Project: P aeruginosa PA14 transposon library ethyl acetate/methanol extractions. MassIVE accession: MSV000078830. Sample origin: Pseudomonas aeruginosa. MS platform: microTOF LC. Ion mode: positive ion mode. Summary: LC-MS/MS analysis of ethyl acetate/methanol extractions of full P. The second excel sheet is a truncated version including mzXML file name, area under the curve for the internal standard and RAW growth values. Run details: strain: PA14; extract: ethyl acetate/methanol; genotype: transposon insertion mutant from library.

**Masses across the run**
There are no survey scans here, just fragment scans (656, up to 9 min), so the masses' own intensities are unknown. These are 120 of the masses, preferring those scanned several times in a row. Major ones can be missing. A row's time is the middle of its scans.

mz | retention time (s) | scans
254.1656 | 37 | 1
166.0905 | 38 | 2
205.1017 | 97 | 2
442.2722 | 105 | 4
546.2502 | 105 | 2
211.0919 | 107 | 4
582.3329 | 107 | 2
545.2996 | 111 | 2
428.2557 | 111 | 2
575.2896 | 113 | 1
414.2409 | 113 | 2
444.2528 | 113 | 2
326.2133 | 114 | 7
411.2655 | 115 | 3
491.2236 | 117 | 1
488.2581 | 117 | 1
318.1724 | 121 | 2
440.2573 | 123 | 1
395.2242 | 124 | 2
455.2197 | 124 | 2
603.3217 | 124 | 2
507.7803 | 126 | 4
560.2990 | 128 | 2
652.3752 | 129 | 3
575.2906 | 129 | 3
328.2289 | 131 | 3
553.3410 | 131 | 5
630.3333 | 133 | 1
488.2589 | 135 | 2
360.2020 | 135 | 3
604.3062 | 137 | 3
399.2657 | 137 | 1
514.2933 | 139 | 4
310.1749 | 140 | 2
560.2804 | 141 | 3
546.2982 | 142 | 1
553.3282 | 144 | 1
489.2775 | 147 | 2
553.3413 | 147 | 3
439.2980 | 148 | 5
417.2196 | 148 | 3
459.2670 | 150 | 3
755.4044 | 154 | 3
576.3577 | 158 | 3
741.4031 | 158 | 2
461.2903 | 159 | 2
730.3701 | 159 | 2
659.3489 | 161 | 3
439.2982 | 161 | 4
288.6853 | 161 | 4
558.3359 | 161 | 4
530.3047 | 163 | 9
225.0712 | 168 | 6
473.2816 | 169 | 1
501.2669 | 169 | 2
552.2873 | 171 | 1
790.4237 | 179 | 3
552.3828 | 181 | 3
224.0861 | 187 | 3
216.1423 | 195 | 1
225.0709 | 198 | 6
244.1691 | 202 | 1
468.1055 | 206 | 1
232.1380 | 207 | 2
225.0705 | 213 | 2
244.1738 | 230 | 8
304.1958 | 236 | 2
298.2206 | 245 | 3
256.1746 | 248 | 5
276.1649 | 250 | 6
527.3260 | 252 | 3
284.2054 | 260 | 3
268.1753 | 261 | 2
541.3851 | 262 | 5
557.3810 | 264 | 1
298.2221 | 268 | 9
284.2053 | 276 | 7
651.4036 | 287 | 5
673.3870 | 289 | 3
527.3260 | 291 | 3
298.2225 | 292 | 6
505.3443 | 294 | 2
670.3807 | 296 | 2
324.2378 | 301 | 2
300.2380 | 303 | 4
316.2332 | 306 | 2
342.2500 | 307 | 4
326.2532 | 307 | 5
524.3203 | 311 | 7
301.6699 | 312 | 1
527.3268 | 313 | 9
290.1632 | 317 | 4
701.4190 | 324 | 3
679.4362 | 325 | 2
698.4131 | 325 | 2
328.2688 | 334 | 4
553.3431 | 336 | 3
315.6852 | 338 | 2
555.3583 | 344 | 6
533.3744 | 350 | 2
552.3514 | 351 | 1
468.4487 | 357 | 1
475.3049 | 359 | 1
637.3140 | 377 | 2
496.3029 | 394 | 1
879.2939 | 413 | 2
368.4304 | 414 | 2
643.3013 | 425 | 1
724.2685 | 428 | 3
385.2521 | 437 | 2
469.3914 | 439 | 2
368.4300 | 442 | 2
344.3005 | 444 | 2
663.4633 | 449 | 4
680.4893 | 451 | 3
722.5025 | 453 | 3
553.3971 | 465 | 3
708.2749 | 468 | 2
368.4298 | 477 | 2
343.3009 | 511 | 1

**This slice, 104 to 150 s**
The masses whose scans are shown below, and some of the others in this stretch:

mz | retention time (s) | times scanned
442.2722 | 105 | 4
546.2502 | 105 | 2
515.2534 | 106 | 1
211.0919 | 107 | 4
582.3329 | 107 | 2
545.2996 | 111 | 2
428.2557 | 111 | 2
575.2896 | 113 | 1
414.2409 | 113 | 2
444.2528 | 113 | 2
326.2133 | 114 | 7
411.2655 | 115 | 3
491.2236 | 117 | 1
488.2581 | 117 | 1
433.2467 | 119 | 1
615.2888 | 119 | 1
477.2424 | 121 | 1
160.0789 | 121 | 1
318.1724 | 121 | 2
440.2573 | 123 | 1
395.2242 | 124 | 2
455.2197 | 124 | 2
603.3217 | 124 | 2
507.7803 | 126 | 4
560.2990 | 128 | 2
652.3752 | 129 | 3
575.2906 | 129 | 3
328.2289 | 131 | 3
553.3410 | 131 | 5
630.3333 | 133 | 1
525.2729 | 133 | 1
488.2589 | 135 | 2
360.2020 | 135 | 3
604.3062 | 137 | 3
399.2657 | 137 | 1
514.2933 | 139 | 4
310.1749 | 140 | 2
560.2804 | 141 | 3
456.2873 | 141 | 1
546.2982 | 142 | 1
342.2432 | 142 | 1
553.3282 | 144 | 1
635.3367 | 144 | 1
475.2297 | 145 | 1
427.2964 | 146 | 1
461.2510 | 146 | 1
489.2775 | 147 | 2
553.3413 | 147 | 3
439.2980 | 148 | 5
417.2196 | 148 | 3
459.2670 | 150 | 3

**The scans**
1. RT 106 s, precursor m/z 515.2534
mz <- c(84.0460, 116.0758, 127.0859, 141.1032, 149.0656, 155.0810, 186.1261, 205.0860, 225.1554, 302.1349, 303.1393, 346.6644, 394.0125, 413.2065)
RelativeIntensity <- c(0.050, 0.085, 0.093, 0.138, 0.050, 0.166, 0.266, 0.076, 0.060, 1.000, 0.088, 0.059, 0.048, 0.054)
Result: Ion C21H35N6O9+, likely [M+H]+ of C21H34N6O9; structure open. This scan alone may not settle the call.
Assigned peaks:
84.0460 = C4H6NO+
127.0859 = C6H11N2O+
141.1032 = C7H13N2O+
155.0810 = C7H11N2O2+
186.1261 = C13H16N+
205.0860 = C12H13O3+
225.1554 = C7H21N4O4+
302.1349 = C12H20N3O6+
413.2065 = C18H29N4O7+
Chance of each structure for C21H34N6O9 [M+H]+:
CC(C)C(NC(=O)C(N)CC(N)=O)C(=O)N1CCCC1C(=O)NCC(=O)NC(CCC(=O)O)C(=O)O (in silico) 0.15
none of these 0.85

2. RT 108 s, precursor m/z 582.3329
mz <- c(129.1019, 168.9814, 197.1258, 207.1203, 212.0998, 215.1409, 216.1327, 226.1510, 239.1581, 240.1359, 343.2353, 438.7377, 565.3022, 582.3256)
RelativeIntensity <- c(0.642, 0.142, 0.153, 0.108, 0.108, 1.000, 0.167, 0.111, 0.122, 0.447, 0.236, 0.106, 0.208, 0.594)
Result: Ion C26H44N7O8+, likely [M+H]+ of C26H43N7O8; structure open. This scan alone may not settle the call.
Assigned peaks:
129.1019 = C6H13N2O+
197.1258 = C5H17N4O4+
226.1510 = C6H20N5O4+
239.1581 = C9H23N2O5+
565.3022 = C26H41N6O8+
582.3256 = precursor
Chance of each structure for C26H43N7O8 [M+H]+:
CC(C)C(NC(=O)C1CCCN1C(=O)C(CCCCN)NC(=O)C(CCC(N)=O)NC(=O)C1CCC(=O)N1)C(=O)O (in silico) 0.12
none of these 0.88

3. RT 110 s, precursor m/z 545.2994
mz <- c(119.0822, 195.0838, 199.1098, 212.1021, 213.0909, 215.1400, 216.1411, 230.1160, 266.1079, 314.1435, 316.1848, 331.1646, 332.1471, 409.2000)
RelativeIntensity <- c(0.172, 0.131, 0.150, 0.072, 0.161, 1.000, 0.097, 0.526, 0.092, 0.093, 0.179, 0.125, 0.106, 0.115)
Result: Tentative composition C23H41N6O9+. This scan alone may not settle the call.
Assigned peaks:
119.0822 = C4H11N2O2+
212.1021 = C9H14N3O3+
213.0909 = C14H13O2+
215.1400 = C10H19N2O3+
266.1079 = C7H16N5O6+
331.1646 = C13H23N4O6+
332.1471 = C13H22N3O7+
Chance of each structure for C23H40N6O9 [M+H]+:
CC(C)C(NC(=O)C1CCCN1C(=O)C(NC(=O)C(CCC(N)=O)NC(=O)C(N)C(C)O)C(C)O)C(=O)O (in silico) 0.12
none of these 0.88

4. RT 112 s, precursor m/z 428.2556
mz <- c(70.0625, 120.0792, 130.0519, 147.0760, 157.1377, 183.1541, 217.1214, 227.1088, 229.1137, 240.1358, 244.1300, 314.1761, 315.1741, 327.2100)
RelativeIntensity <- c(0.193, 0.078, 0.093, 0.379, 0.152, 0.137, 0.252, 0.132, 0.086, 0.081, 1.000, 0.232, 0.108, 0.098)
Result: Ion C19H34N5O6+, likely [M+H]+ of C19H33N5O6; structure open. This scan alone may not settle the call.
Assigned peaks:
120.0792 = C8H10N+
147.0760 = C5H11N2O3+
217.1214 = C14H17O2+
227.1088 = C15H15O2+
229.1137 = C5H17N4O6+
244.1300 = C10H18N3O4+
Chance of each structure for C19H33N5O6 [M+H]+:
CCC(C)C(NC(=O)C(C)N)C(=O)N1CCCC1C(=O)NC(CCC(N)=O)C(=O)O (in silico) 0.09
CC(C)CC(NC(=O)C(C)N)C(=O)N1CCCC1C(=O)NC(CCC(N)=O)C(=O)O (in silico) 0.06
none of these 0.85

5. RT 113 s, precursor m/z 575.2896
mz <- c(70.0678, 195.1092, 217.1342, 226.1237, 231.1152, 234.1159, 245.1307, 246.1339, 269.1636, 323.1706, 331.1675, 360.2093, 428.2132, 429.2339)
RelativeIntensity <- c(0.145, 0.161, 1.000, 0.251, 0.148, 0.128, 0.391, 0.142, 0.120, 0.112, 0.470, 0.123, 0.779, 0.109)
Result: [M+H]+ of C27H38N6O8; a weak lead is NC(=O)CCC(NC(=O)C1CCCN1C(=O)C1CCCN1C(=O)C(N)Cc1ccccc1)C(=O)NC(CO)C(=O)O or something close to it. Likely class: Polypeptides. This scan alone may not settle the call.
Assigned peaks:
195.1092 = C5H15N4O4+
217.1342 = C13H17N2O+
226.1237 = C15H16NO+

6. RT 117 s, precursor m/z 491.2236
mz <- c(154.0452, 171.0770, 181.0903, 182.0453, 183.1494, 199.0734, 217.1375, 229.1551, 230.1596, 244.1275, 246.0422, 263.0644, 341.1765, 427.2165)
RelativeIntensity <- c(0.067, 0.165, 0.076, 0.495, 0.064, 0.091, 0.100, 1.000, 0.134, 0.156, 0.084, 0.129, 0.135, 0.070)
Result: Tentative composition C20H35N4O8S+.
Assigned peaks:
171.0770 = C7H11N2O3+
181.0903 = C7H17O3S+
182.0453 = C8H8NO4+
183.1494 = C10H19N2O+
217.1375 = C10H21N2OS+
229.1551 = C11H21N2O3+
244.1275 = C10H18N3O4+
427.2165 = C19H31N4O7+

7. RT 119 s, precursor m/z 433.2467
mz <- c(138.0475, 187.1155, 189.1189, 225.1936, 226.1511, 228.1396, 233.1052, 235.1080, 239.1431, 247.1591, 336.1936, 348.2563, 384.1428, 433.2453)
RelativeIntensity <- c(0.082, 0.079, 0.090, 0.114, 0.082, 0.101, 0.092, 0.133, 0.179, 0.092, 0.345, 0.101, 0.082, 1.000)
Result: Tentative composition C20H34N4NaO5+. This ion alone may not settle the call.
Assigned peaks:
187.1155 = C5H16N4NaO2+
226.1511 = C9H21N3NaO2+
228.1396 = C15H18NO+
336.1936 = C17H26N3O4+
433.2453 = precursor

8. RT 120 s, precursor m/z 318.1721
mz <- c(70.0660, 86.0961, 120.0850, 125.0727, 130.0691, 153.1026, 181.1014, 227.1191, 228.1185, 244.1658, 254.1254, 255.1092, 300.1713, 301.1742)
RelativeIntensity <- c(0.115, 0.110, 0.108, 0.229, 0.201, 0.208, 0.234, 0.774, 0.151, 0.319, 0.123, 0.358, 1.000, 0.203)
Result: Tentative composition C18H24NO4+. This scan alone may not settle the call. Some main peaks are unassigned, so the spectrum may be mixed.

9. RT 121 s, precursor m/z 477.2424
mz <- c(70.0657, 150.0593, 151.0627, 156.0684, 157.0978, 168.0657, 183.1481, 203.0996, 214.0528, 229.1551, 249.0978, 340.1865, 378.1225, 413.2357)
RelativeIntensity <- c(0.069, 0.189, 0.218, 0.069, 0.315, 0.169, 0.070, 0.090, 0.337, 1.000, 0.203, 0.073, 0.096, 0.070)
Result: Ion C20H37N4O7S+, likely [M+H]+ of C20H36N4O7S; structure open. This scan alone may not settle the call.
Assigned peaks:
70.0657 = C4H8N+
150.0593 = C5H12NO2S+
157.0978 = C7H13N2O2+
168.0657 = C8H10NO3+
183.1481 = C10H19N2O+
214.0528 = C9H12NO3S+
229.1551 = C11H21N2O3+
Chance of each structure for C20H36N4O7S [M+H]+:
CCC(C)C(NC(=O)C1CCCN1C(=O)C(CCS(C)=O)NC(=O)C(N)C(C)O)C(=O)O (in silico) 0.07
CC(C)CC(NC(=O)C1CCCN1C(=O)C(CCS(C)=O)NC(=O)C(N)C(C)O)C(=O)O (in silico) 0.03
none of these 0.90

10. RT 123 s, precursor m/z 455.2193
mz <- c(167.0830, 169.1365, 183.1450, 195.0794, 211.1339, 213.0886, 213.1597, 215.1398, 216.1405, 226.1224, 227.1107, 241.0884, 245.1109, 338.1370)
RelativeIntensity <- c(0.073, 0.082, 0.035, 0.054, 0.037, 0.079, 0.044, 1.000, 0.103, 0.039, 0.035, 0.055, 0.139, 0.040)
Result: Ion C20H31N4O8+, likely [M+H]+ of C20H30N4O8; structure open. This scan alone may not settle the call.
Assigned peaks:
167.0830 = C8H11N2O2+
195.0794 = C14H11O+
213.1597 = C11H21N2O2+
215.1398 = C10H19N2O3+
Chance of each structure for C20H30N4O8 [M+H]+:
CC(C)C(NC(=O)C1CCCN1C(=O)C(CCC(=O)O)NC(=O)C1CCC(=O)N1)C(=O)O (in silico) 0.18
none of these 0.82

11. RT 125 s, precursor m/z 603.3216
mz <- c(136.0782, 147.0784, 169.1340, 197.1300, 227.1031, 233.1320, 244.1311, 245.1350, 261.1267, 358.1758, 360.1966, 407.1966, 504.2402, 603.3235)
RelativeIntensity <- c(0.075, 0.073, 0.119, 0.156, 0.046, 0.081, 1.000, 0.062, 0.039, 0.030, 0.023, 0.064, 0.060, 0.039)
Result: Ion C29H43N6O8+, likely [M+H]+ of C29H42N6O8; structure open. This scan alone may not settle the call.
Assigned peaks:
169.1340 = C9H17N2O+
197.1300 = C10H17N2O2+
233.1320 = C18H17+
504.2402 = C24H34N5O7+
Chance of each structure for C29H42N6O8 [M+H]+:
CC(C)C(N)C(=O)N1CCCC1C(=O)NC(Cc1ccc(O)cc1)C(=O)N1CCCC1C(=O)NC(CCC(N)=O)C(=O)O 0.47
none of these 0.53

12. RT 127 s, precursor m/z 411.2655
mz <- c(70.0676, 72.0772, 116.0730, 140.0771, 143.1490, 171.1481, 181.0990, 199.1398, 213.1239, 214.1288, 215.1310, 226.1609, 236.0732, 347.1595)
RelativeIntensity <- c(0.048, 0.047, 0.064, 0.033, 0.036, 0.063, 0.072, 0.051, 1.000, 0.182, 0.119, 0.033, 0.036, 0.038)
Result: [M+H]+ of C20H34N4O5; a weak lead is CC(C)C(N)C(=O)NC(C(=O)N1CCCC1C(=O)N1CCCC1C(=O)O)C(C)C or something close to it. This scan alone may not settle the call.
Assigned peaks:
171.1481 = C9H19N2O+
213.1239 = C10H17N2O3+

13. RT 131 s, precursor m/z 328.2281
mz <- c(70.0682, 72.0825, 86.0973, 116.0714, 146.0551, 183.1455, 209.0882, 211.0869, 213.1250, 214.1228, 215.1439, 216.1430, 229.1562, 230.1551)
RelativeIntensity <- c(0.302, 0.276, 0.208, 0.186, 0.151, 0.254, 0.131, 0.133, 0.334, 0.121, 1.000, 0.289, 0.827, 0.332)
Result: Tentative composition C21H30NO2+. This spectrum alone may not be enough to confirm it.
Assigned peaks:
72.0825 = C4H10N+
86.0973 = C5H12N+
116.0714 = C5H10NO2+
213.1250 = C15H17O+
214.1228 = C14H16NO+
215.1439 = C15H19O+
229.1562 = C16H21O+
230.1551 = C15H20NO+
Chance of each structure for C21H29NO2 [M+H]+:
1-hydroxy-3-methyl-2-[(E)-undec-2-enyl]quinolin-4-one, CCCCCCCCC=CCc1c(C)c(=O)c2ccccc2n1O 0.06
CCCCCCC=CCCCCc1cc(O)c2ccccc2[n+]1[O-] (in silico) 0.06
none of these 0.88

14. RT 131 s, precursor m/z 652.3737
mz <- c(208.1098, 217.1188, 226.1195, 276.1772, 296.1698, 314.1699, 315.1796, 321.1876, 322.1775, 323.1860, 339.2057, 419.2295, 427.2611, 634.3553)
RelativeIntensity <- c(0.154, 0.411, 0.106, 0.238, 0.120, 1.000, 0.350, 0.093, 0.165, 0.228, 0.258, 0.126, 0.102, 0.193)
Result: Ion C30H50N7O9+, likely [M+H]+ of C30H49N7O9; structure open. This scan alone may not settle the call.
Assigned peaks:
226.1195 = C10H16N3O3+
634.3553 = C30H48N7O8+

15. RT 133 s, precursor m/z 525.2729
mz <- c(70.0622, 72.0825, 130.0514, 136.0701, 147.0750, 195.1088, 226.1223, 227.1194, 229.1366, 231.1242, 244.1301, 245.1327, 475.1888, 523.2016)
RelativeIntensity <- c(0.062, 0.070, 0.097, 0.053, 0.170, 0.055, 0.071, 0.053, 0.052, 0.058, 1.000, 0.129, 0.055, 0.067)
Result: Ion C23H37N6O8+, likely [M+H]+ of C23H36N6O8; structure open. This scan alone may not settle the call.
Assigned peaks:
72.0825 = C4H10N+
130.0514 = C5H8NO3+
195.1088 = C5H15N4O4+
226.1223 = C15H16NO+
227.1194 = C14H15N2O+
244.1301 = C10H18N3O4+

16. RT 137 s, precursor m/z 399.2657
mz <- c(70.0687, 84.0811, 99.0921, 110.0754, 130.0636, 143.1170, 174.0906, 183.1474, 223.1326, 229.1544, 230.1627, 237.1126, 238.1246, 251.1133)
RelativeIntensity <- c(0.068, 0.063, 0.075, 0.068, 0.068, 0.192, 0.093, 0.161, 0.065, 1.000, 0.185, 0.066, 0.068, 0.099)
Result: Ion C19H35N4O5+, likely [M+H]+ of C19H34N4O5; structure open. This scan alone may not settle the call.
Assigned peaks:
84.0811 = C5H10N+
99.0921 = C5H11N2+
130.0636 = C9H8N+
143.1170 = C7H15N2O+
174.0906 = C11H12NO+
183.1474 = C10H19N2O+
223.1326 = C13H19O3+
229.1544 = C11H21N2O3+
237.1126 = C13H17O4+
238.1246 = C16H16NO+
Chance of each structure for C19H34N4O5 [M+H]+:
CCC(C)C(NC(=O)C1CCCN1C(=O)C(NC(=O)C(C)N)C(C)C)C(=O)O 0.17
none of these 0.83

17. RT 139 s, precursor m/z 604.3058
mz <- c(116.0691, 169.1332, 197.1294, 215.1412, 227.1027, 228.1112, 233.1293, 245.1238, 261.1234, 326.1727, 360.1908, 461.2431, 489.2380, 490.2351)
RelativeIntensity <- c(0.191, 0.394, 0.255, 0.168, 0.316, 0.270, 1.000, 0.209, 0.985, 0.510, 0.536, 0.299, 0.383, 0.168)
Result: Ion C29H42N5O9+, likely [M+H]+ of C29H41N5O9; structure open. This scan alone may not settle the call.
Assigned peaks:
169.1332 = C9H17N2O+
197.1294 = C10H17N2O2+
227.1027 = C10H15N2O4+
233.1293 = C13H17N2O2+
245.1238 = C9H17N4O4+
261.1234 = C14H17N2O3+
489.2380 = C24H33N4O7+
Chance of each structure for C29H41N5O9 [M+H]+:
beta-casochemotide-1, CC(C)C(NC(=O)C1CCCN1C(=O)C(N)Cc1ccc(O)cc1)C(=O)NC(CCC(=O)O)C(=O)N1CCCC1C(=O)O 0.33
none of these 0.67

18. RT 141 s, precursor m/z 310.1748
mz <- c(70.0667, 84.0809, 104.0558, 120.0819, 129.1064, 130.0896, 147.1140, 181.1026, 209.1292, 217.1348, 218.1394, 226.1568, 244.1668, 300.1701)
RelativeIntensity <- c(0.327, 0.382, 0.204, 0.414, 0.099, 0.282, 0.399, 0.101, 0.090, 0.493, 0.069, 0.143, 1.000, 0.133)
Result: Tentative composition C19H21FN3+. This scan alone may not settle the call. Some main peaks are unassigned, so the spectrum may be mixed.

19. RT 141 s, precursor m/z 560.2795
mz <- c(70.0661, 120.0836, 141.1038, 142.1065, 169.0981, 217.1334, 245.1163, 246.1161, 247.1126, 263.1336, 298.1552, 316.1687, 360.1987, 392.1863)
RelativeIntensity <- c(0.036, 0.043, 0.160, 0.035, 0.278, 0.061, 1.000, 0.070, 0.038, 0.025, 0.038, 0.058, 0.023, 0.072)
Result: [M+H]+ of C27H37N5O8; probably CC(N)C(=O)N1CCCC1C(=O)NC(Cc1ccccc1)C(=O)N1CCCC1C(=O)NC(CCC(=O)O)C(=O)O or a near isomer.
Assigned peaks:
141.1038 = C7H13N2O+
169.0981 = C8H13N2O2+
217.1334 = C13H17N2O+
245.1163 = C15H17O3+
392.1863 = C24H26NO4+

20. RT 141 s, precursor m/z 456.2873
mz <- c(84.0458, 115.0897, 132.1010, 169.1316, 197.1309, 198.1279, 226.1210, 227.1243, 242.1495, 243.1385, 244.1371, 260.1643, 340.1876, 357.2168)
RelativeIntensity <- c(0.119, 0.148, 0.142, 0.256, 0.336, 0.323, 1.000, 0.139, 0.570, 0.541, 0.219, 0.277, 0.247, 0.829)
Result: Ion C21H38N5O6+, likely [M+H]+ of C21H37N5O6; structure open. This scan alone may not settle the call.
Assigned peaks:
84.0458 = C4H6NO+
132.1010 = C6H14NO2+
197.1309 = C15H17+
198.1279 = C14H16N+
242.1495 = C11H20N3O3+
243.1385 = C16H19O2+
260.1643 = C16H22NO2+
340.1876 = C16H26N3O5+
Chance of each structure for C21H37N5O6 [M+H]+:
CC(C)CC(NC(=O)C(CCC(N)=O)NC(=O)C1CCCN1C(=O)C(N)C(C)C)C(=O)O (in silico) 0.11
CCC(C)C(NC(=O)C(CCC(N)=O)NC(=O)C1CCCN1C(=O)C(N)C(C)C)C(=O)O (in silico) 0.04
none of these 0.85

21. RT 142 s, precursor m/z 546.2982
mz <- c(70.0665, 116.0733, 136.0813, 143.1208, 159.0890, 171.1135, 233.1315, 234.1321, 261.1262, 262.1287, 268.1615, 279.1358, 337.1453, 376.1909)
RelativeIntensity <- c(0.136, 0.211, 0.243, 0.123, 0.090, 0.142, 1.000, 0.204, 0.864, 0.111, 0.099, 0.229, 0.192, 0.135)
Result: [M+H]+ of C27H39N5O7; a weak lead is CC(N)C(=O)NC(C(=O)N1CCCC1C(=O)NC(Cc1ccc(O)cc1)C(=O)N1CCCC1C(=O)O)C(C)C or something close to it. This scan alone may not settle the call.
Assigned peaks:
70.0665 = C4H8N+
171.1135 = C8H15N2O2+
233.1315 = C18H17+
268.1615 = C8H22N5O5+
337.1453 = C21H21O4+
Chance of each structure for C27H39N5O7 [M+H]+:
CC(N)C(=O)NC(C(=O)N1CCCC1C(=O)NC(Cc1ccc(O)cc1)C(=O)N1CCCC1C(=O)O)C(C)C 0.26
none of these 0.74

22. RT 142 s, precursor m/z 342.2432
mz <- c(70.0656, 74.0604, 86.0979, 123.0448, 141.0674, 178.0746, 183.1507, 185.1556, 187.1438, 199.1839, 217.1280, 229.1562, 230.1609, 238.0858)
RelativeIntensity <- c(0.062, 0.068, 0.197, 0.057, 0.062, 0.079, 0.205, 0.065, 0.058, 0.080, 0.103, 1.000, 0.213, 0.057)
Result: Tentative composition C17H32N3O4+. This scan alone may not settle the call.
Assigned peaks:
70.0656 = C4H8N+
74.0604 = C3H8NO+
86.0979 = C5H12N+
123.0448 = C7H7O2+
141.0674 = C6H9N2O2+
183.1507 = C10H19N2O+
187.1438 = C9H19N2O2+
Chance of each structure for C17H31N3O4 [M+H]+:
diprotin A, CCC(C)C(N)C(=O)N1CCCC1C(=O)NC(C(=O)O)C(C)CC 0.16
CCC(C)C(N)C(=O)N1CCC(C(=O)NC(C(=O)O)C(C)C)CC1 0.05
CC(C)CC(N)C(=O)N1CCC(C(=O)NC(C(=O)O)C(C)C)CC1 0.03
none of these 0.76

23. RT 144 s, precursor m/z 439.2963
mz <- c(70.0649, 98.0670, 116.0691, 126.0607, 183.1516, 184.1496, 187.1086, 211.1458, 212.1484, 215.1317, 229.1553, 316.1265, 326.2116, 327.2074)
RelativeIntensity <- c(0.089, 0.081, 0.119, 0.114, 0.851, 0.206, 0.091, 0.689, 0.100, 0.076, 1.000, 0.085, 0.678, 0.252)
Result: Ion C22H39N4O5+, likely [M+H]+ of C22H38N4O5; structure open. Likely class: Polypeptides. This scan alone may not settle the call.
Assigned peaks:
70.0649 = C4H8N+
187.1086 = C8H15N2O3+
229.1553 = C11H21N2O3+
326.2116 = C21H28NO2+
327.2074 = C20H27N2O2+
Chance of each structure for C22H38N4O5 [M+H]+:
CCC(C)C(N)C(=O)N1CCCC1C(=O)NC(CC(C)C)C(=O)N1CCCC1C(=O)O (in silico) 0.06
CC(C)CC(N)C(=O)N1CCCC1C(=O)NC(CC(C)C)C(=O)N1CCCC1C(=O)O (in silico) 0.05
CCC(C)C(NC(=O)C1CCCN1C(=O)C(N)CC(C)C)C(=O)N1CCCC1C(=O)O (in silico) 0.03
none of these 0.86

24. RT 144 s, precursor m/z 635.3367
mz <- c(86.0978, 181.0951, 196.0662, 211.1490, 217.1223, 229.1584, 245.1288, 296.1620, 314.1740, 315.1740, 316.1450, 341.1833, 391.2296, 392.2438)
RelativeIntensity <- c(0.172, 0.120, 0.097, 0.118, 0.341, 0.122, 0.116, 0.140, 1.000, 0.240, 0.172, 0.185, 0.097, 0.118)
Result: Tentative composition C30H47N6O9+. This scan alone may not settle the call.
Assigned peaks:
86.0978 = C5H12N+
217.1223 = C14H17O2+
229.1584 = C16H21O+
245.1288 = C14H17N2O2+

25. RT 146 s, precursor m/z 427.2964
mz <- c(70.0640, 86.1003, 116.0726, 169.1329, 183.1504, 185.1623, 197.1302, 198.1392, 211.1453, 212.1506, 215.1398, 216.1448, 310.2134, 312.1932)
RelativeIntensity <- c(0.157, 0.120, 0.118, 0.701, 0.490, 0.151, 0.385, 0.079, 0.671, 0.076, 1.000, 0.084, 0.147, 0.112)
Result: Ion C21H39N4O5+, likely [M+H]+ of C21H38N4O5; structure open. This scan alone may not settle the call.
Assigned peaks:
70.0640 = C4H8N+
169.1329 = C9H17N2O+
183.1504 = C10H19N2O+
211.1453 = C11H19N2O2+
215.1398 = C10H19N2O3+
310.2134 = C16H28N3O3+
Chance of each structure for C21H38N4O5 [M+H]+:
CC(C)CC(N)C(=O)NC(C(=O)N1CCCC1C(=O)NC(C(=O)O)C(C)C)C(C)C (in silico) 0.04
CC(C)CC(NC(=O)C(N)C(C)C)C(=O)N1CCCC1C(=O)NC(C(=O)O)C(C)C 0.03
CCC(C)C(N)C(=O)NC(C(=O)N1CCCC1C(=O)NC(C(=O)O)C(C)C)C(C)C (in silico) 0.03
CCC(C)C(NC(=O)C(N)C(C)C)C(=O)N1CCCC1C(=O)NC(C(=O)O)C(C)C (in silico) 0.03
none of these 0.87

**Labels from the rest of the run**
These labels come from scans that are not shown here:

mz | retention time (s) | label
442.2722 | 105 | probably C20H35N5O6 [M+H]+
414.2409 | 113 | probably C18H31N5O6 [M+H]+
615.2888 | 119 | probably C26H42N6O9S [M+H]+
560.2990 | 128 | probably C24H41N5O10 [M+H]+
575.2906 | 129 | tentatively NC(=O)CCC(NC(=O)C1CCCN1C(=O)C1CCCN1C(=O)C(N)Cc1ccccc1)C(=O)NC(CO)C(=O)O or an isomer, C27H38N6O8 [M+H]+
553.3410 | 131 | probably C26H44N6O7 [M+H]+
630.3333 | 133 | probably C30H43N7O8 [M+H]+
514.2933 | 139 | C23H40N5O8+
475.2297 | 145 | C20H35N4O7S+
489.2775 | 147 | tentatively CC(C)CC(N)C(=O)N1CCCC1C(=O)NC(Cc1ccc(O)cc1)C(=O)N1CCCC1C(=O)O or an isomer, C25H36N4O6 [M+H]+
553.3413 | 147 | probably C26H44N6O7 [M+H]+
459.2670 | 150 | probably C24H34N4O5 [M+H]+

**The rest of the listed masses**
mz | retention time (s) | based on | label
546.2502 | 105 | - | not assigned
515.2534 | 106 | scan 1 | probably C21H34N6O9 [M+H]+
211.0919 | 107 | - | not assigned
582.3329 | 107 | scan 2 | probably C26H43N7O8 [M+H]+
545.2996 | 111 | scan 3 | tentatively C23H41N6O9+
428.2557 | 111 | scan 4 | probably C19H33N5O6 [M+H]+
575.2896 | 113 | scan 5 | tentatively NC(=O)CCC(NC(=O)C1CCCN1C(=O)C1CCCN1C(=O)C(N)Cc1ccccc1)C(=O)NC(CO)C(=O)O or an isomer, C27H38N6O8 [M+H]+
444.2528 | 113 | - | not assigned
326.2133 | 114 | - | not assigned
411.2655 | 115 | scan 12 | tentatively CC(C)C(N)C(=O)NC(C(=O)N1CCCC1C(=O)N1CCCC1C(=O)O)C(C)C or an isomer, C20H34N4O5 [M+H]+
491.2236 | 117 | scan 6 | tentatively C20H35N4O8S+
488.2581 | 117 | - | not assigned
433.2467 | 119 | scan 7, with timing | probably [M+Na]+ of the molecule that gives 411.2655 (C20H34N4O5)
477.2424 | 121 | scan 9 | probably C20H36N4O7S [M+H]+
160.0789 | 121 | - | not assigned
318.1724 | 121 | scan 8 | tentatively C18H24NO4+ (the spectrum may be mixed)
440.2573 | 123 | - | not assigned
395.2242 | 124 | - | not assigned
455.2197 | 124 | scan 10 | probably C20H30N4O8 [M+H]+
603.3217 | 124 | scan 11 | probably C29H42N6O8 [M+H]+
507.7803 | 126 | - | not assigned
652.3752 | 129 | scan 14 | probably C30H49N7O9 [M+H]+
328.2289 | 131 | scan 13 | tentatively C21H30NO2+
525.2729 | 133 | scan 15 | probably C23H36N6O8 [M+H]+
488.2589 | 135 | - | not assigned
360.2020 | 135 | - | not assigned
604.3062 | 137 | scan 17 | probably C29H41N5O9 [M+H]+
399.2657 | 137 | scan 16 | probably C19H34N4O5 [M+H]+
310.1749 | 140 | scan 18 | tentatively C19H21FN3+ (the spectrum may be mixed)
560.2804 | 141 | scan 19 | likely CC(N)C(=O)N1CCCC1C(=O)NC(Cc1ccccc1)C(=O)N1CCCC1C(=O)NC(CCC(=O)O)C(=O)O or an isomer, C27H37N5O8 [M+H]+
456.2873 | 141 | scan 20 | probably C21H37N5O6 [M+H]+
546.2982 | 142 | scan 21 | tentatively CC(N)C(=O)NC(C(=O)N1CCCC1C(=O)NC(Cc1ccc(O)cc1)C(=O)N1CCCC1C(=O)O)C(C)C or an isomer, C27H39N5O7 [M+H]+
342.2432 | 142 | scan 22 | tentatively C17H32N3O4+
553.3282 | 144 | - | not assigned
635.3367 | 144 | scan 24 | tentatively C30H47N6O9+
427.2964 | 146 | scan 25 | probably C21H38N4O5 [M+H]+
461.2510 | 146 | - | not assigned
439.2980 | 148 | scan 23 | probably C22H38N4O5 [M+H]+
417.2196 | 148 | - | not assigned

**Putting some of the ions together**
- At 115 s, 2 masses probably come from one molecule, tentatively CC(C)C(N)C(=O)NC(C(=O)N1CCCC1C(=O)N1CCCC1C(=O)O)C(C)C or an isomer (C20H34N4O5): 411.2655 [M+H]+ and 433.2467 [M+Na]+.